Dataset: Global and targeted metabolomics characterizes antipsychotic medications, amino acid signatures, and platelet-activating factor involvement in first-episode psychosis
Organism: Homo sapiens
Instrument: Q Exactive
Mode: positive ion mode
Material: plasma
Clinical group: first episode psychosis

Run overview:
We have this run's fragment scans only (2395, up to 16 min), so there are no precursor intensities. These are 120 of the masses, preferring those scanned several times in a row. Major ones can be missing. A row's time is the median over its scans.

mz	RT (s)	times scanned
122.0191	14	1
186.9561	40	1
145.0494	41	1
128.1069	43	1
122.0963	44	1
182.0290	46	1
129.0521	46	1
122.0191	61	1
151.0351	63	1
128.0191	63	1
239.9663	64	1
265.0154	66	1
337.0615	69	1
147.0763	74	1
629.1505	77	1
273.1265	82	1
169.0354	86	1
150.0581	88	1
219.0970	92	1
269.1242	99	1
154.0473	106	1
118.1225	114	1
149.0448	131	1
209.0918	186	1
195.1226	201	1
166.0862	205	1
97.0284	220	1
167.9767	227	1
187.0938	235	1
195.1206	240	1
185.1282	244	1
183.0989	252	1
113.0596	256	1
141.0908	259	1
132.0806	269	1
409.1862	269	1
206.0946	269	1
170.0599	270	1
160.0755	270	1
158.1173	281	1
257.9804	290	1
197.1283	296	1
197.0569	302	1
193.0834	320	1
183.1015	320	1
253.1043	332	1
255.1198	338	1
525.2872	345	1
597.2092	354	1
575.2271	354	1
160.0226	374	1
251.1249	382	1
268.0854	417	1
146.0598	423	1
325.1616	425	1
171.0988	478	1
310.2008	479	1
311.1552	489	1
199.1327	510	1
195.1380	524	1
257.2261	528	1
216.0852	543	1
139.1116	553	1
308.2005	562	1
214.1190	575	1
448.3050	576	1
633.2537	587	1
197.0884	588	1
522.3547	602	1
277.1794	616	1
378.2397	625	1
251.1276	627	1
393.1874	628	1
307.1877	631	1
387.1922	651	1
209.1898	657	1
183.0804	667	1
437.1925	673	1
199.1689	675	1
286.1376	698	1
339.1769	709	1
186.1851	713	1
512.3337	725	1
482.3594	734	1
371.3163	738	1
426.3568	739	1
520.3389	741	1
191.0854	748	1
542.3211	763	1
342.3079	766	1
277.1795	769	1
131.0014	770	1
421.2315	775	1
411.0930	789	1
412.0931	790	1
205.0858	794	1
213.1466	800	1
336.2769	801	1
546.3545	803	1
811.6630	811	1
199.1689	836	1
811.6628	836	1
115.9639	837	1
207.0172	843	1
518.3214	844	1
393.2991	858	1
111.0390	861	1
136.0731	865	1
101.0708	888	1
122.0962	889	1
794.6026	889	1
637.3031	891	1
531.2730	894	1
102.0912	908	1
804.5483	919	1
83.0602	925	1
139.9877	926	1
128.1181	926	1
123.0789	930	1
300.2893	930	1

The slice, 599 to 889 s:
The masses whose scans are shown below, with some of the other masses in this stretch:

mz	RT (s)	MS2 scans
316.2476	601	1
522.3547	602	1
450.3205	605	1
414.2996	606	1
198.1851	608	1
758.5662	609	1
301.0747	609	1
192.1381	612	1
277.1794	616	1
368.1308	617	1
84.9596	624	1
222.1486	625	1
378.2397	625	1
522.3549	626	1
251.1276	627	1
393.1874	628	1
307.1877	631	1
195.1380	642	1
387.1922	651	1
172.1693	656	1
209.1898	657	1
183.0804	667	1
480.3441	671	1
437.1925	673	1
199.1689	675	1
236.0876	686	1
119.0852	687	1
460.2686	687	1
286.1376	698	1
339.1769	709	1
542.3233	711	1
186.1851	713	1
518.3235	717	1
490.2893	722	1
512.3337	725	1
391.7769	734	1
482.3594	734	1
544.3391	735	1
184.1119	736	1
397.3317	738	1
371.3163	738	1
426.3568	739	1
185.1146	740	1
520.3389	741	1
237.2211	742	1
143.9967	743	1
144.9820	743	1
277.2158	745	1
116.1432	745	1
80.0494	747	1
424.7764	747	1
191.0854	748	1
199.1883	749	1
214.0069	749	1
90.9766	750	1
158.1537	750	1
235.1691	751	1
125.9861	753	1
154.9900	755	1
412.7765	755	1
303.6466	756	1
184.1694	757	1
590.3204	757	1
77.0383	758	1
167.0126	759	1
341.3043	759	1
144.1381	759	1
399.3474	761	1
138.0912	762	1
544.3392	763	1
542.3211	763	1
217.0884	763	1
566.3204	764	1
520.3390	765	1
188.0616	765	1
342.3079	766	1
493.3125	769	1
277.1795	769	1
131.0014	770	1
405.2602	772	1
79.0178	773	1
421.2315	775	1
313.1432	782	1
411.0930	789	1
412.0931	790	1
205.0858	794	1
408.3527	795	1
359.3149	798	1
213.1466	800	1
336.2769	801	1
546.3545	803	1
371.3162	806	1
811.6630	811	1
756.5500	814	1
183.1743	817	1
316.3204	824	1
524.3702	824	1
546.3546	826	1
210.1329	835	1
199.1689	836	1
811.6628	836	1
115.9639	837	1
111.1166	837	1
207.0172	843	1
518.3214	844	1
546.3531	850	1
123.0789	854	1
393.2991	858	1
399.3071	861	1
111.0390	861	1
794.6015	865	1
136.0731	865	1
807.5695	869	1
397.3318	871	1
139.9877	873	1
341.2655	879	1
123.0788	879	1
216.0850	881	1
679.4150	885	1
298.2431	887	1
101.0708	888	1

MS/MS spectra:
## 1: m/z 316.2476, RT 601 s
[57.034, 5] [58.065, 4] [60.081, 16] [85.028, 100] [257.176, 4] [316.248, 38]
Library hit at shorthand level: CAR 10:0 | C17H33NO4 | [M+H]+.
Fragment ions: 316.248 precursor; 85.028 C4H5O2+; 60.081 C3H10N+; 57.034 C3H5O+

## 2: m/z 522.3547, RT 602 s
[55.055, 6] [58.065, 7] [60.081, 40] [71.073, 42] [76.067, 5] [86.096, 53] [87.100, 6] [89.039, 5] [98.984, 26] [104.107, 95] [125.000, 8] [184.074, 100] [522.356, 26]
Fragments are those of a lysophosphatidylcholine. Mass fits LPC 18:1, C26H52NO7P, as [M+H]+. The chain is known only by its carbons and double bonds.
Fragment ions: 522.356 precursor; 184.074 C5H15NO4P+; 125.000 C2H6O4P+; 104.107 C5H14NO+; 98.984 H4O4P+; 89.039 C7H5+; 86.096 C5H12N+; 60.081 C3H10N+; 58.065 C3H8N+; 55.055 C4H7+

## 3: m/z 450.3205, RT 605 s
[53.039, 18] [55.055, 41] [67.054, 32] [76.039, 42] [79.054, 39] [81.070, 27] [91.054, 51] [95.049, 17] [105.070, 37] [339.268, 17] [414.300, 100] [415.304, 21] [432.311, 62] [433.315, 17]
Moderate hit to Glycoursodeoxycholic acid, CC(CCC(=O)NCC(=O)O)C1CCC2C3C(O)CC4CC(O)CCC4(C)C3CCC12C; C26H43NO5 as [M+H]+. The formula is firmer than the structure. Could also be glycodeoxycholic acid (CC(CCC(=O)NCC(=O)O)C1CCC2C3CCC4CC(O)CCC4(C)C3CC(O)C12C).
Fragment ions: 432.311 C26H42NO4+; 414.300 C26H40NO3+; 339.268 C24H35O+; 105.070 C8H9+; 91.054 C7H7+; 81.070 C6H9+; 79.054 C6H7+; 76.039 C2H6NO2+; 67.054 C5H7+; 55.055 C4H7+

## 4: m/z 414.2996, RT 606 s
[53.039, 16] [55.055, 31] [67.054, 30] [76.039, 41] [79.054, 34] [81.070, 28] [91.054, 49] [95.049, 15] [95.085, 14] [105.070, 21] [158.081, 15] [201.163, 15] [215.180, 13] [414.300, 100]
Appears at about the same time as scan 3, and together they fit one molecule, C26H43NO5, as [M+H]+ there and [M+H-2H2O]+ here. So this ion is probably C26H40NO3+.
Fragment ions: 414.300 precursor; 215.180 C16H23+; 201.163 C15H21+; 158.081 C7H12NO3+; 105.070 C8H9+; 95.085 C7H11+; 95.049 C6H7O+; 91.054 C7H7+; 81.070 C6H9+; 79.054 C6H7+; 76.039 C2H6NO2+; 67.054 C5H7+; 55.055 C4H7+; 53.039 C4H5+

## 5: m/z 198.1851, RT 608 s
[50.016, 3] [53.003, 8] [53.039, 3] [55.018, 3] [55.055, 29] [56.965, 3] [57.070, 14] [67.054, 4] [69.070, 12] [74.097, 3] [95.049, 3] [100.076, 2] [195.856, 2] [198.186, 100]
Likely formula C12H23NO ([M+H]+, ion C12H24NO+). (p = 0.96).
Structure candidates for C12H23NO [M+H]+, most likely first: 30% Azacyclotridecan-2-one, O=C1CCCCCCCCCCCN1; 70% something else
Fragment ions: 198.186 precursor; 100.076 C5H10NO+; 95.049 C6H7O+; 74.097 C4H12N+; 69.070 C5H9+; 67.054 C5H7+; 57.070 C4H9+; 55.055 C4H7+; 55.018 C3H3O+; 53.039 C4H5+; 53.003 C3HO+; 50.016 C4H2+•

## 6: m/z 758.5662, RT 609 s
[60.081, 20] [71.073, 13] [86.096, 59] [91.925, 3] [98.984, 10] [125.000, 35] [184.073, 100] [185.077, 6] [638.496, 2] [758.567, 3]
PC 34:2, C42H80NO8P, [M+H]+; phosphatidylcholine by its class-specific fragments. Only the total of carbons and double bonds is known.
Fragment ions: 758.567 precursor; 184.073 C5H15NO4P+; 125.000 C2H6O4P+; 98.984 H4O4P+; 86.096 C5H12N+; 60.081 C3H10N+

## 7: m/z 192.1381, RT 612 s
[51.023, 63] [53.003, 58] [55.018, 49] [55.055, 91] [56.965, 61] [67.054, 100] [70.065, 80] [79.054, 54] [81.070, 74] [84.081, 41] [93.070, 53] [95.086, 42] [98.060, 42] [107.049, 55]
Ion formula C12H18NO+; adduct and structure open. (p = 0.93).
Fragment ions: 107.049 C7H7O+; 98.060 C5H8NO+; 95.086 C7H11+; 93.070 C7H9+; 84.081 C5H10N+; 81.070 C6H9+; 79.054 C6H7+; 70.065 C4H8N+; 67.054 C5H7+; 55.055 C4H7+; 55.018 C3H3O+; 53.003 C3HO+; 51.023 C4H3+

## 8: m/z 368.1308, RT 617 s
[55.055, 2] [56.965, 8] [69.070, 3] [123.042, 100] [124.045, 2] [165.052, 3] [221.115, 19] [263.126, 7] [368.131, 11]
Formula candidates: C15H23NNaO8+, score 0.66. If right, neutral C15H23NO8, [M+Na]+. If C15H23NNaO8+: fragment formulas: 263.126 C13H20NaO4+, 221.115 C11H18NaO3+, 123.042 C5H8NaO2+. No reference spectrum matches.

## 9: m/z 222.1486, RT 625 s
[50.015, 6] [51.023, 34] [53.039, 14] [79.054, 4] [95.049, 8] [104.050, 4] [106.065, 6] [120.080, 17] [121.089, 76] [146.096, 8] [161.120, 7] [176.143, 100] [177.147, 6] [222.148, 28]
Ion formula C13H20NO2+; adduct and structure open. (p = 1.00).
Fragment ions: 222.148 precursor; 176.143 C12H18N+; 146.096 C10H12N+; 121.089 C8H11N+•; 120.080 C8H10N+; 106.065 C7H8N+; 95.049 C6H7O+; 79.054 C6H7+; 53.039 C4H5+; 51.023 C4H3+

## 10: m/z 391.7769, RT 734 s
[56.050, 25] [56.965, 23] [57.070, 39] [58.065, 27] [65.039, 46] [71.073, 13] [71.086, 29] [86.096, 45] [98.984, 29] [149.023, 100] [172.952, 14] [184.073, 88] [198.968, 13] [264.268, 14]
Small ions: 86.096 C5H12N+, 71.086 C5H11+, 65.039 C5H5+, 58.065 C3H8N+, 57.070 C4H9+, 56.050 C3H6N+. No formula scored well. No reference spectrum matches.

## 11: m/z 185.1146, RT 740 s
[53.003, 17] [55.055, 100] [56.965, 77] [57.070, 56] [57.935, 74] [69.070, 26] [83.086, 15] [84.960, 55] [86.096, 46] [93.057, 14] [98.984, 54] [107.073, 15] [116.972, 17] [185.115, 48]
Best ion formula, uncertain: C13H14N+. The selected precursor is its M+1 isotope peak.

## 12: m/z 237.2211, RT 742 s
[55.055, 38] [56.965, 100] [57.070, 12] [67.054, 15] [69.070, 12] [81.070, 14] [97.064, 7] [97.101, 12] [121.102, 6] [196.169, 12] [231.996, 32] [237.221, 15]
Ion formula C16H29O+; adduct and structure open. This ion alone may not settle the call. Much of the strong signal is not assigned to this ion.

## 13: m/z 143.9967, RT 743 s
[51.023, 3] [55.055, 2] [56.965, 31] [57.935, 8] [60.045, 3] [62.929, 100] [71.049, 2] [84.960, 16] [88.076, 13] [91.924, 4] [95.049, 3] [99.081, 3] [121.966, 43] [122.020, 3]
Likely inorganic or metal-containing ion. (p = 0.80)

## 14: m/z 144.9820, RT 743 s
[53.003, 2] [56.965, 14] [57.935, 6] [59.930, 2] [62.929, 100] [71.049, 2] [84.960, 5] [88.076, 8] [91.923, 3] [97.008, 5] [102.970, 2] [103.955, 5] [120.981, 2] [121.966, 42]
Likely inorganic or metal-containing ion. (p = 0.80)

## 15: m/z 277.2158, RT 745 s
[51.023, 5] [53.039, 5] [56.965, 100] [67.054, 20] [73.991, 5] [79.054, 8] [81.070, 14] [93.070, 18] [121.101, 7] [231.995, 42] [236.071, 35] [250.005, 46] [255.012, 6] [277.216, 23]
Ion formula C18H29O2+; adduct and structure open. This ion alone may not settle the call. Much of the strong signal is not assigned to this ion.

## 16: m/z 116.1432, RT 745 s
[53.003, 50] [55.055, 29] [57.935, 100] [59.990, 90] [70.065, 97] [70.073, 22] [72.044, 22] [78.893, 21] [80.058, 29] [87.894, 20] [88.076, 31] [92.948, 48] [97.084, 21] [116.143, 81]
Best ion formula, uncertain: C7H18N+. A better scan would help confirm this.

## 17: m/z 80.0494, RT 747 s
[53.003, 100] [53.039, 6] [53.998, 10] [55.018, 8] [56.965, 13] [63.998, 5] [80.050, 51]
Small ions: 53.039 C4H5+. No formula scored well. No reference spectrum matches.

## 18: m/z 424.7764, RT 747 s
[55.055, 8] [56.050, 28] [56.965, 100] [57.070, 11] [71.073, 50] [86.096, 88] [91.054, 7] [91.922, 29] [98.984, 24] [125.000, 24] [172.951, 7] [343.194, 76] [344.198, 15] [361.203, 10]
Small ions: 91.054 C7H7+, 86.096 C5H12N+, 57.070 C4H9+, 56.050 C3H6N+, 55.055 C4H7+. Commonly read as 86.096 (leucine or isoleucine immonium), though other structures fit. No formula scored well. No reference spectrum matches.

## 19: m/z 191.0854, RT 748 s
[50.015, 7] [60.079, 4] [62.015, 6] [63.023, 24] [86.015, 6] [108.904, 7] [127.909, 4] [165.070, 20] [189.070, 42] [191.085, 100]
Best ion formula, uncertain: C15H11+. (p = 0.80).
Fragment ions: 191.085 precursor; 165.070 C13H9+; 63.023 C5H3+; 50.015 C4H2+•

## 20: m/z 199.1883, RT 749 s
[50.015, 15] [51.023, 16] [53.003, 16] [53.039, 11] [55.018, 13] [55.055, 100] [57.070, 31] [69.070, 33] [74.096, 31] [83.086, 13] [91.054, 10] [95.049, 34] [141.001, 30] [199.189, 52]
Likely formula C12H23NO ([M+H]+, ion C12H24NO+). The selected precursor is its M+1 isotope peak. (p = 0.92)

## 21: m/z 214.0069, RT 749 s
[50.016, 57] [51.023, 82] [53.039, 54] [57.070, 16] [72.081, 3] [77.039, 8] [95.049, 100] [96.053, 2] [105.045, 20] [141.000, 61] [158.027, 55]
No formula scored well. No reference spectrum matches.

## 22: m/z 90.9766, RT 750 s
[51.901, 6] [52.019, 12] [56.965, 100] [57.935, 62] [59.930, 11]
Likely salt cluster ion. (p = 0.80)

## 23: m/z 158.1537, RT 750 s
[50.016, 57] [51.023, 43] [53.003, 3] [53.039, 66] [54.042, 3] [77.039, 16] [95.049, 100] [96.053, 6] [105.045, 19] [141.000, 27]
No formula scored well. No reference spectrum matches.

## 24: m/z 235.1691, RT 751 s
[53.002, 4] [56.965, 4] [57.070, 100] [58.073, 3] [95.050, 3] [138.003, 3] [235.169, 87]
[M+H]+ of C15H22O2, probably 3,5-Ditert-butyl-4-hydroxybenzaldehyde, CC(C)(C)c1cc(C=O)cc(C(C)(C)C)c1O. (p = 0.82).
Structure candidates for C15H22O2 [M+H]+, most likely first: 82% 3,5-Ditert-butyl-4-hydroxybenzaldehyde, CC(C)(C)c1cc(C=O)cc(C(C)(C)C)c1O; 6% 3,5-Di-tert-butylsalicylaldehyde, CC(C)(C)c1cc(C=O)c(O)c(C(C)(C)C)c1; 12% something else
Fragment ions: 235.169 precursor; 57.070 C4H9+ (piece *C(C)(C)C); 53.002 C3HO+

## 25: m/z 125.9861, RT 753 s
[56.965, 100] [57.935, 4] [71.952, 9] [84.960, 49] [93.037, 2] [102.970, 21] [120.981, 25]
Likely inorganic or metal-containing ion. (p = 0.80)

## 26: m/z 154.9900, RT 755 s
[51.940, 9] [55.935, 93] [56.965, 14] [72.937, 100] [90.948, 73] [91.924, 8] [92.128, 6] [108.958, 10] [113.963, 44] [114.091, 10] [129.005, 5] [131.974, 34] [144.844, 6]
Likely inorganic or metal-containing ion. (p = 0.80)

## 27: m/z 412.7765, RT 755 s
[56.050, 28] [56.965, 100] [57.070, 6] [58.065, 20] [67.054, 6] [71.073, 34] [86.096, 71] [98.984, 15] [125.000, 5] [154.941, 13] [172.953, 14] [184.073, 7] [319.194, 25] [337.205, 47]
Small ions: 86.096 C5H12N+, 67.054 C5H7+, 58.065 C3H8N+, 57.070 C4H9+, 56.050 C3H6N+. No formula scored well. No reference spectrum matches.

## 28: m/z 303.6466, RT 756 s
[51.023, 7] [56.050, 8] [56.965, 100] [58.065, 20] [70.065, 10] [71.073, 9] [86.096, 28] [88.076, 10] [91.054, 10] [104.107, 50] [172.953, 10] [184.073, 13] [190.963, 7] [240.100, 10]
Small ions: 91.054 C7H7+, 88.076 C4H10NO+, 86.096 C5H12N+, 70.065 C4H8N+, 58.065 C3H8N+, 56.050 C3H6N+, 51.023 C4H3+. No formula scored well. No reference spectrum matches.

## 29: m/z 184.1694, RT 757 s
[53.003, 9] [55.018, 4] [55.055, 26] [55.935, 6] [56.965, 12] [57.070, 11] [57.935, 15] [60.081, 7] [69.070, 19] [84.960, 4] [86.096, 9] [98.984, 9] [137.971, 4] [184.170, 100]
Likely formula C11H21NO ([M+H]+, ion C11H22NO+). (p = 0.73).
Fragment ions: 184.170 precursor; 86.096 C5H12N+; 69.070 C5H9+; 60.081 C3H10N+; 57.070 C4H9+; 55.055 C4H7+; 55.018 C3H3O+; 53.003 C3HO+

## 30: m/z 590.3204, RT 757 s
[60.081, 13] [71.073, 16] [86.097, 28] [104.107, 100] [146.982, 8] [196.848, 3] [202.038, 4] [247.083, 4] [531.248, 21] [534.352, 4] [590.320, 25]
A weak lead: LPC 22:6, C30H50NO7P, [M+Na]+. (p = 0.67).
Fragment ions: 590.320 precursor; 531.248 C27H41NaO7P+; 146.982 C2H5NaO4P+; 104.107 C5H14NO+; 86.097 C5H12N+; 60.081 C3H10N+

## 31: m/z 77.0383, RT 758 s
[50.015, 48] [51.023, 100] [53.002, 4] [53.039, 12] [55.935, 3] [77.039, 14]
Best ion formula, uncertain: C6H5+. (p = 0.67).
Structure candidates for C6H6O [M+H-H2O]+, most likely first: 39% Phenol, Oc1ccccc1; 61% something else
Fragment ions: 77.039 precursor; 51.023 C4H3+; 50.015 C4H2+•

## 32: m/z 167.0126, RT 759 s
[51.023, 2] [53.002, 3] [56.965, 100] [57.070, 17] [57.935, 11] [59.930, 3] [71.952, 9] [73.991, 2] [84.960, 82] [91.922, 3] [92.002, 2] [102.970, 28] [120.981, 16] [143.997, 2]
Likely inorganic or metal-containing ion. (p = 0.80)

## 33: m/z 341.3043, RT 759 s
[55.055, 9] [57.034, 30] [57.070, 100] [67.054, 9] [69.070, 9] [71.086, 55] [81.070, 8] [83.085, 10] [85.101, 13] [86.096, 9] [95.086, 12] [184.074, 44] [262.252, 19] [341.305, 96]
Small ions: 95.086 C7H11+, 86.096 C5H12N+, 85.101 C6H13+, 83.085 C6H11+, 81.070 C6H9+, 71.086 C5H11+, 69.070 C5H9+, 67.054 C5H7+, 57.070 C4H9+, 57.034 C3H5O+, 55.055 C4H7+. No formula scored well. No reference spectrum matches.

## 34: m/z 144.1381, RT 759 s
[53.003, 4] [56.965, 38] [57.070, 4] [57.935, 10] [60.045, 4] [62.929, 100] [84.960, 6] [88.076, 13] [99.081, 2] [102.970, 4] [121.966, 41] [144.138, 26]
Likely formula C8H17NO ([M+H]+, ion C8H18NO+). Much of the strong signal is not assigned to this ion.

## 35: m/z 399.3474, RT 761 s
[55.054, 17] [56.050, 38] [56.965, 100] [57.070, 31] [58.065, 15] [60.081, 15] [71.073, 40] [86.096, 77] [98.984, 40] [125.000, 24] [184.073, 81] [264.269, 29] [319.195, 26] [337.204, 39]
Small ions: 86.096 C5H12N+, 60.081 C3H10N+, 58.065 C3H8N+, 57.070 C4H9+, 56.050 C3H6N+, 55.054 C4H7+. No formula scored well. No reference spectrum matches.

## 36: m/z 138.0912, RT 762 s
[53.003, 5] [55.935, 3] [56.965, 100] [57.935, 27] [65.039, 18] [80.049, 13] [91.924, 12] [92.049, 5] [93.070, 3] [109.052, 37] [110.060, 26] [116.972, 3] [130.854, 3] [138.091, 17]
Ion formula C8H12NO+; adduct and structure open. Much of the strong signal is not assigned to this ion.

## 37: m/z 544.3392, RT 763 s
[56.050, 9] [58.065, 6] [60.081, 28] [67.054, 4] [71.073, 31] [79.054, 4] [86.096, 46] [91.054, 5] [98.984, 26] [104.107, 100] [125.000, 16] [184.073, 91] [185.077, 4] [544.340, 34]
A weak lead: LPC 20:4, C28H50NO7P, [M+H]+. (p = 0.52).
Fragment ions: 544.340 precursor; 184.073 C5H15NO4P+; 125.000 C2H6O4P+; 104.107 C5H14NO+; 98.984 H4O4P+; 91.054 C7H7+; 86.096 C5H12N+; 67.054 C5H7+; 60.081 C3H10N+; 58.065 C3H8N+; 56.050 C3H6N+

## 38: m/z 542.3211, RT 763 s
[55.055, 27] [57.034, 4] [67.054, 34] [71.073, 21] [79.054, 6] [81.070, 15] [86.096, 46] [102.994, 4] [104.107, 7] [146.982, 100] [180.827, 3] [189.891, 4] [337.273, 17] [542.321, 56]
Probably LPC 18:2, C26H50NO7P, as [M+Na]+. (p = 0.80).
Fragment ions: 542.321 precursor; 337.273 C21H37O3+; 146.982 C2H5NaO4P+; 104.107 C5H14NO+; 86.096 C5H12N+; 81.070 C6H9+; 79.054 C6H7+; 67.054 C5H7+; 55.055 C4H7+

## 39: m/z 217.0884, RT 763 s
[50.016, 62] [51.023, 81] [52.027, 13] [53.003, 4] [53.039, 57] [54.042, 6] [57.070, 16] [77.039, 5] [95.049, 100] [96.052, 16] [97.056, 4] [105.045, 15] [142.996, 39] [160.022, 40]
Small ions: 95.049 C6H7O+, 57.070 C4H9+, 53.039 C4H5+, 51.023 C4H3+. Formula candidates: C10H17O3S+, score 0.16. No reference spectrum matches.

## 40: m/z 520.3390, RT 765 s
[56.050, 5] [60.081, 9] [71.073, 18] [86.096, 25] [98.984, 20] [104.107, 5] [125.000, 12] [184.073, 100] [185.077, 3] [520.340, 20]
Comes out with scan 38, and together they fit one molecule, C26H50NO7P, as [M+Na]+ there and [M+H]+ here. [M+H]+ of LPC 18:2, C26H50NO7P (rule-based lipid annotation).
Fragment ions: 520.340 precursor; 184.073 C5H15NO4P+; 125.000 C2H6O4P+; 104.107 C5H14NO+; 98.984 H4O4P+; 86.096 C5H12N+; 60.081 C3H10N+; 56.050 C3H6N+

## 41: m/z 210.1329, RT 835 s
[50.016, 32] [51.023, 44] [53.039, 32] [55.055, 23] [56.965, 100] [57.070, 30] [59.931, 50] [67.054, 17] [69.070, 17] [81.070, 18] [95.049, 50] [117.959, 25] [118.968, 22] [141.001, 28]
Small ions: 81.070 C6H9+, 69.070 C5H9+, 67.054 C5H7+, 57.070 C4H9+, 55.055 C4H7+, 53.039 C4H5+, 51.023 C4H3+. No formula scored well. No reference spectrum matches.

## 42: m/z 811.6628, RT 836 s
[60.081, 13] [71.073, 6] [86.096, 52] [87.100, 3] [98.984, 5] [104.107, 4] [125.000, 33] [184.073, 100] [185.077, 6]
Probably SM 42:3;O2, C47H91N2O6P, as [M+H]+. (p = 0.78).
Fragment ions: 184.073 C5H15NO4P+; 125.000 C2H6O4P+; 98.984 H4O4P+; 86.096 C5H12N+; 60.081 C3H10N+

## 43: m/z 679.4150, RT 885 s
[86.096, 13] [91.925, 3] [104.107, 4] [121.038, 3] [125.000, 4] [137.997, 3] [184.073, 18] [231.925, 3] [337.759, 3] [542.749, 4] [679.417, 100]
Small ions: 104.107 C5H14NO+, 86.096 C5H12N+. Commonly read as 104.107 (choline), though other structures fit. No formula scored well. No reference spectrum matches.

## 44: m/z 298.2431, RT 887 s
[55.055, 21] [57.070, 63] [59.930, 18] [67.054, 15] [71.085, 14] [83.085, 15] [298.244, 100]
Small ions: 83.085 C6H11+, 71.085 C5H11+, 67.054 C5H7+, 57.070 C4H9+, 55.055 C4H7+. No formula scored well. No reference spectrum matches.

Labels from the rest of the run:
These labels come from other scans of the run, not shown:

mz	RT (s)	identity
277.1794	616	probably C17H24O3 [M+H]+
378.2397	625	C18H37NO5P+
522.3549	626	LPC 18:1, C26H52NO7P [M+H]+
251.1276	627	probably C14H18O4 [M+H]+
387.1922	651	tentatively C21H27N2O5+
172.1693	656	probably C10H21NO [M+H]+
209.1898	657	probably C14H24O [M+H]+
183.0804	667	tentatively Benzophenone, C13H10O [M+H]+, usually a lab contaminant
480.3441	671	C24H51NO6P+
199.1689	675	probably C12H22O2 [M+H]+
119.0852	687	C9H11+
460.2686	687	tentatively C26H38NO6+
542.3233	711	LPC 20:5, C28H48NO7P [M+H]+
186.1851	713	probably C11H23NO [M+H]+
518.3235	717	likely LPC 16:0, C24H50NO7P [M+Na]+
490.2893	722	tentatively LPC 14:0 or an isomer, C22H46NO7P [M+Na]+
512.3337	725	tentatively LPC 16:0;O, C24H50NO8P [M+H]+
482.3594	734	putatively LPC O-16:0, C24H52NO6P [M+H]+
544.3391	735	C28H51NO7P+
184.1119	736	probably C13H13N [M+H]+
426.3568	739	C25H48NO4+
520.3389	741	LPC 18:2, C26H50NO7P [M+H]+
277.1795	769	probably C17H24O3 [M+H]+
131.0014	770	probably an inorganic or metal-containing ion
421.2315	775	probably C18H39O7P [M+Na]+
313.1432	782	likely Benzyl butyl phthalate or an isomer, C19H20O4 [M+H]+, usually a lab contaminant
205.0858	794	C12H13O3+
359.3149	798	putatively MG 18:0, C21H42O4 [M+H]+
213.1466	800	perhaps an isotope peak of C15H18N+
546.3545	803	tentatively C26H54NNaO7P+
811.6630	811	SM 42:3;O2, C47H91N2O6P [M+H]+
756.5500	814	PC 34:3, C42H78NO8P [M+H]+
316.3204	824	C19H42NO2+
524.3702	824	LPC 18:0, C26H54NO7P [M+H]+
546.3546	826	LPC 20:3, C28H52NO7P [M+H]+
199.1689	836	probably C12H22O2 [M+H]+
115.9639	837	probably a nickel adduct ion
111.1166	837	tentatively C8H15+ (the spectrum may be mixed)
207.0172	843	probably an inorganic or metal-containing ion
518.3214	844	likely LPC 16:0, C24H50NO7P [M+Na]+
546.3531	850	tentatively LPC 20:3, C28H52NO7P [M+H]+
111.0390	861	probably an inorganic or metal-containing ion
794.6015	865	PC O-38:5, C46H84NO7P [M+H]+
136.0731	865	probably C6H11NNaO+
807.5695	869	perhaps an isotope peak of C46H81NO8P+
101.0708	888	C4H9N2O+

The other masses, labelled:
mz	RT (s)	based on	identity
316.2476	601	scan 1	putatively CAR 10:0, C17H33NO4 [M+H]+
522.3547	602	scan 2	LPC 18:1, C26H52NO7P [M+H]+
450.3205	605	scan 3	tentatively Glycoursodeoxycholic acid or an isomer, C26H43NO5 [M+H]+
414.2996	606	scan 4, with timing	probably [M+H-2H2O]+ of the molecule that gives 450.3205 (tentatively Glycoursodeoxycholic acid or an isomer)
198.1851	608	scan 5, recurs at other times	probably C12H23NO [M+H]+ (perhaps background, or a peak's tail)
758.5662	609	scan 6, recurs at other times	PC 34:2, C42H80NO8P [M+H]+ (perhaps background, or a peak's tail)
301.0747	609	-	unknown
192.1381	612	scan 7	C12H18NO+
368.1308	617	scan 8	unknown
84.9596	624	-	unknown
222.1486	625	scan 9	C13H20NO2+
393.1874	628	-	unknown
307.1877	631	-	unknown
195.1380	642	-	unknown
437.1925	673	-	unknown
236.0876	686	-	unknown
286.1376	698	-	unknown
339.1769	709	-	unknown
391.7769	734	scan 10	unknown
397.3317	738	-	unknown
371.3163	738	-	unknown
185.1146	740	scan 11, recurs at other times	perhaps an isotope peak of C13H14N+ (perhaps background, or a peak's tail)
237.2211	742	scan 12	probably C16H29O+ (the spectrum may be mixed)
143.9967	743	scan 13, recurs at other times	probably an inorganic or metal-containing ion (perhaps background, or a peak's tail)
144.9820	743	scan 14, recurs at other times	probably an inorganic or metal-containing ion (perhaps background, or a peak's tail)
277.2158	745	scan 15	probably C18H29O2+ (the spectrum may be mixed)
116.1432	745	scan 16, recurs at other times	tentatively C7H18N+ (perhaps background, or a peak's tail)
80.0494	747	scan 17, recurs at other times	unknown (perhaps background, or a peak's tail)
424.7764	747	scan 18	unknown
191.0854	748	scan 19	tentatively C15H11+
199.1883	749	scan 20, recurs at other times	perhaps an isotope peak of C12H24NO+ (perhaps background, or a peak's tail)
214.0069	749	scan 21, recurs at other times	unknown (perhaps background, or a peak's tail)
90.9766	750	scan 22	probably a salt cluster ion
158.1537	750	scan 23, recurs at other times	unknown (perhaps background, or a peak's tail)
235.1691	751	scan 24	likely 3,5-Ditert-butyl-4-hydroxybenzaldehyde, C15H22O2 [M+H]+, usually a lab contaminant
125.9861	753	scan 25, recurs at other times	probably an inorganic or metal-containing ion (perhaps background, or a peak's tail)
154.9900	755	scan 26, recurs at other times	probably an inorganic or metal-containing ion (perhaps background, or a peak's tail)
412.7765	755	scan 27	unknown
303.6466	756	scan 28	unknown
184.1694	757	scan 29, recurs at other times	probably C11H21NO [M+H]+ (perhaps background, or a peak's tail)
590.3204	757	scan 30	tentatively LPC 22:6, C30H50NO7P [M+Na]+
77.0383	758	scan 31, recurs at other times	tentatively C6H5+ (perhaps background, or a peak's tail)
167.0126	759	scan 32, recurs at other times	probably an inorganic or metal-containing ion (perhaps background, or a peak's tail)
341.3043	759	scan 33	unknown
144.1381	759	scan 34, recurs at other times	probably C8H17NO [M+H]+ (the spectrum may be mixed) (perhaps background, or a peak's tail)
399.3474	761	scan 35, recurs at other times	unknown (perhaps background, or a peak's tail)
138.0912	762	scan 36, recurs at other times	probably C8H12NO+ (the spectrum may be mixed) (perhaps background, or a peak's tail)
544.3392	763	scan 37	tentatively LPC 20:4, C28H50NO7P [M+H]+
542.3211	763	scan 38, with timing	probably [M+Na]+ of the molecule that gives 520.3390 (LPC 18:2)
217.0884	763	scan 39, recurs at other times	unknown (perhaps background, or a peak's tail)
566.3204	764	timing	probably [M+Na]+ of the molecule that gives 544.3392 (tentatively LPC 20:4)
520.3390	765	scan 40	LPC 18:2, C26H50NO7P [M+H]+
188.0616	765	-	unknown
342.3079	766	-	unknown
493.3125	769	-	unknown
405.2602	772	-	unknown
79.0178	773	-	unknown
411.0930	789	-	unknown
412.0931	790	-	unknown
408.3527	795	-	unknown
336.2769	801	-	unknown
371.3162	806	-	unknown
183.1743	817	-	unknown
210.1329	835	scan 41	unknown
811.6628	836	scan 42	likely SM 42:3;O2, C47H91N2O6P [M+H]+
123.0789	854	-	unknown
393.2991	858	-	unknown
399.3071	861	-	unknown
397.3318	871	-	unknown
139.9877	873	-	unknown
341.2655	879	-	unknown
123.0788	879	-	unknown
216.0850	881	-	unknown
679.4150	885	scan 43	unknown
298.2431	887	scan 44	unknown

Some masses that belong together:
- At 605 s, 2 masses probably come from one molecule, tentatively Glycoursodeoxycholic acid or an isomer (C26H43NO5): 450.3205 [M+H]+ and 414.2996 [M+H-2H2O]+.
- At 763 s, 2 masses probably come from one molecule, tentatively LPC 20:4 (C28H50NO7P): 544.3392 [M+H]+ and 566.3204 [M+Na]+.
- At 765 s, 2 masses probably come from one molecule, LPC 18:2 (C26H50NO7P): 520.3390 [M+H]+ and 542.3211 [M+Na]+.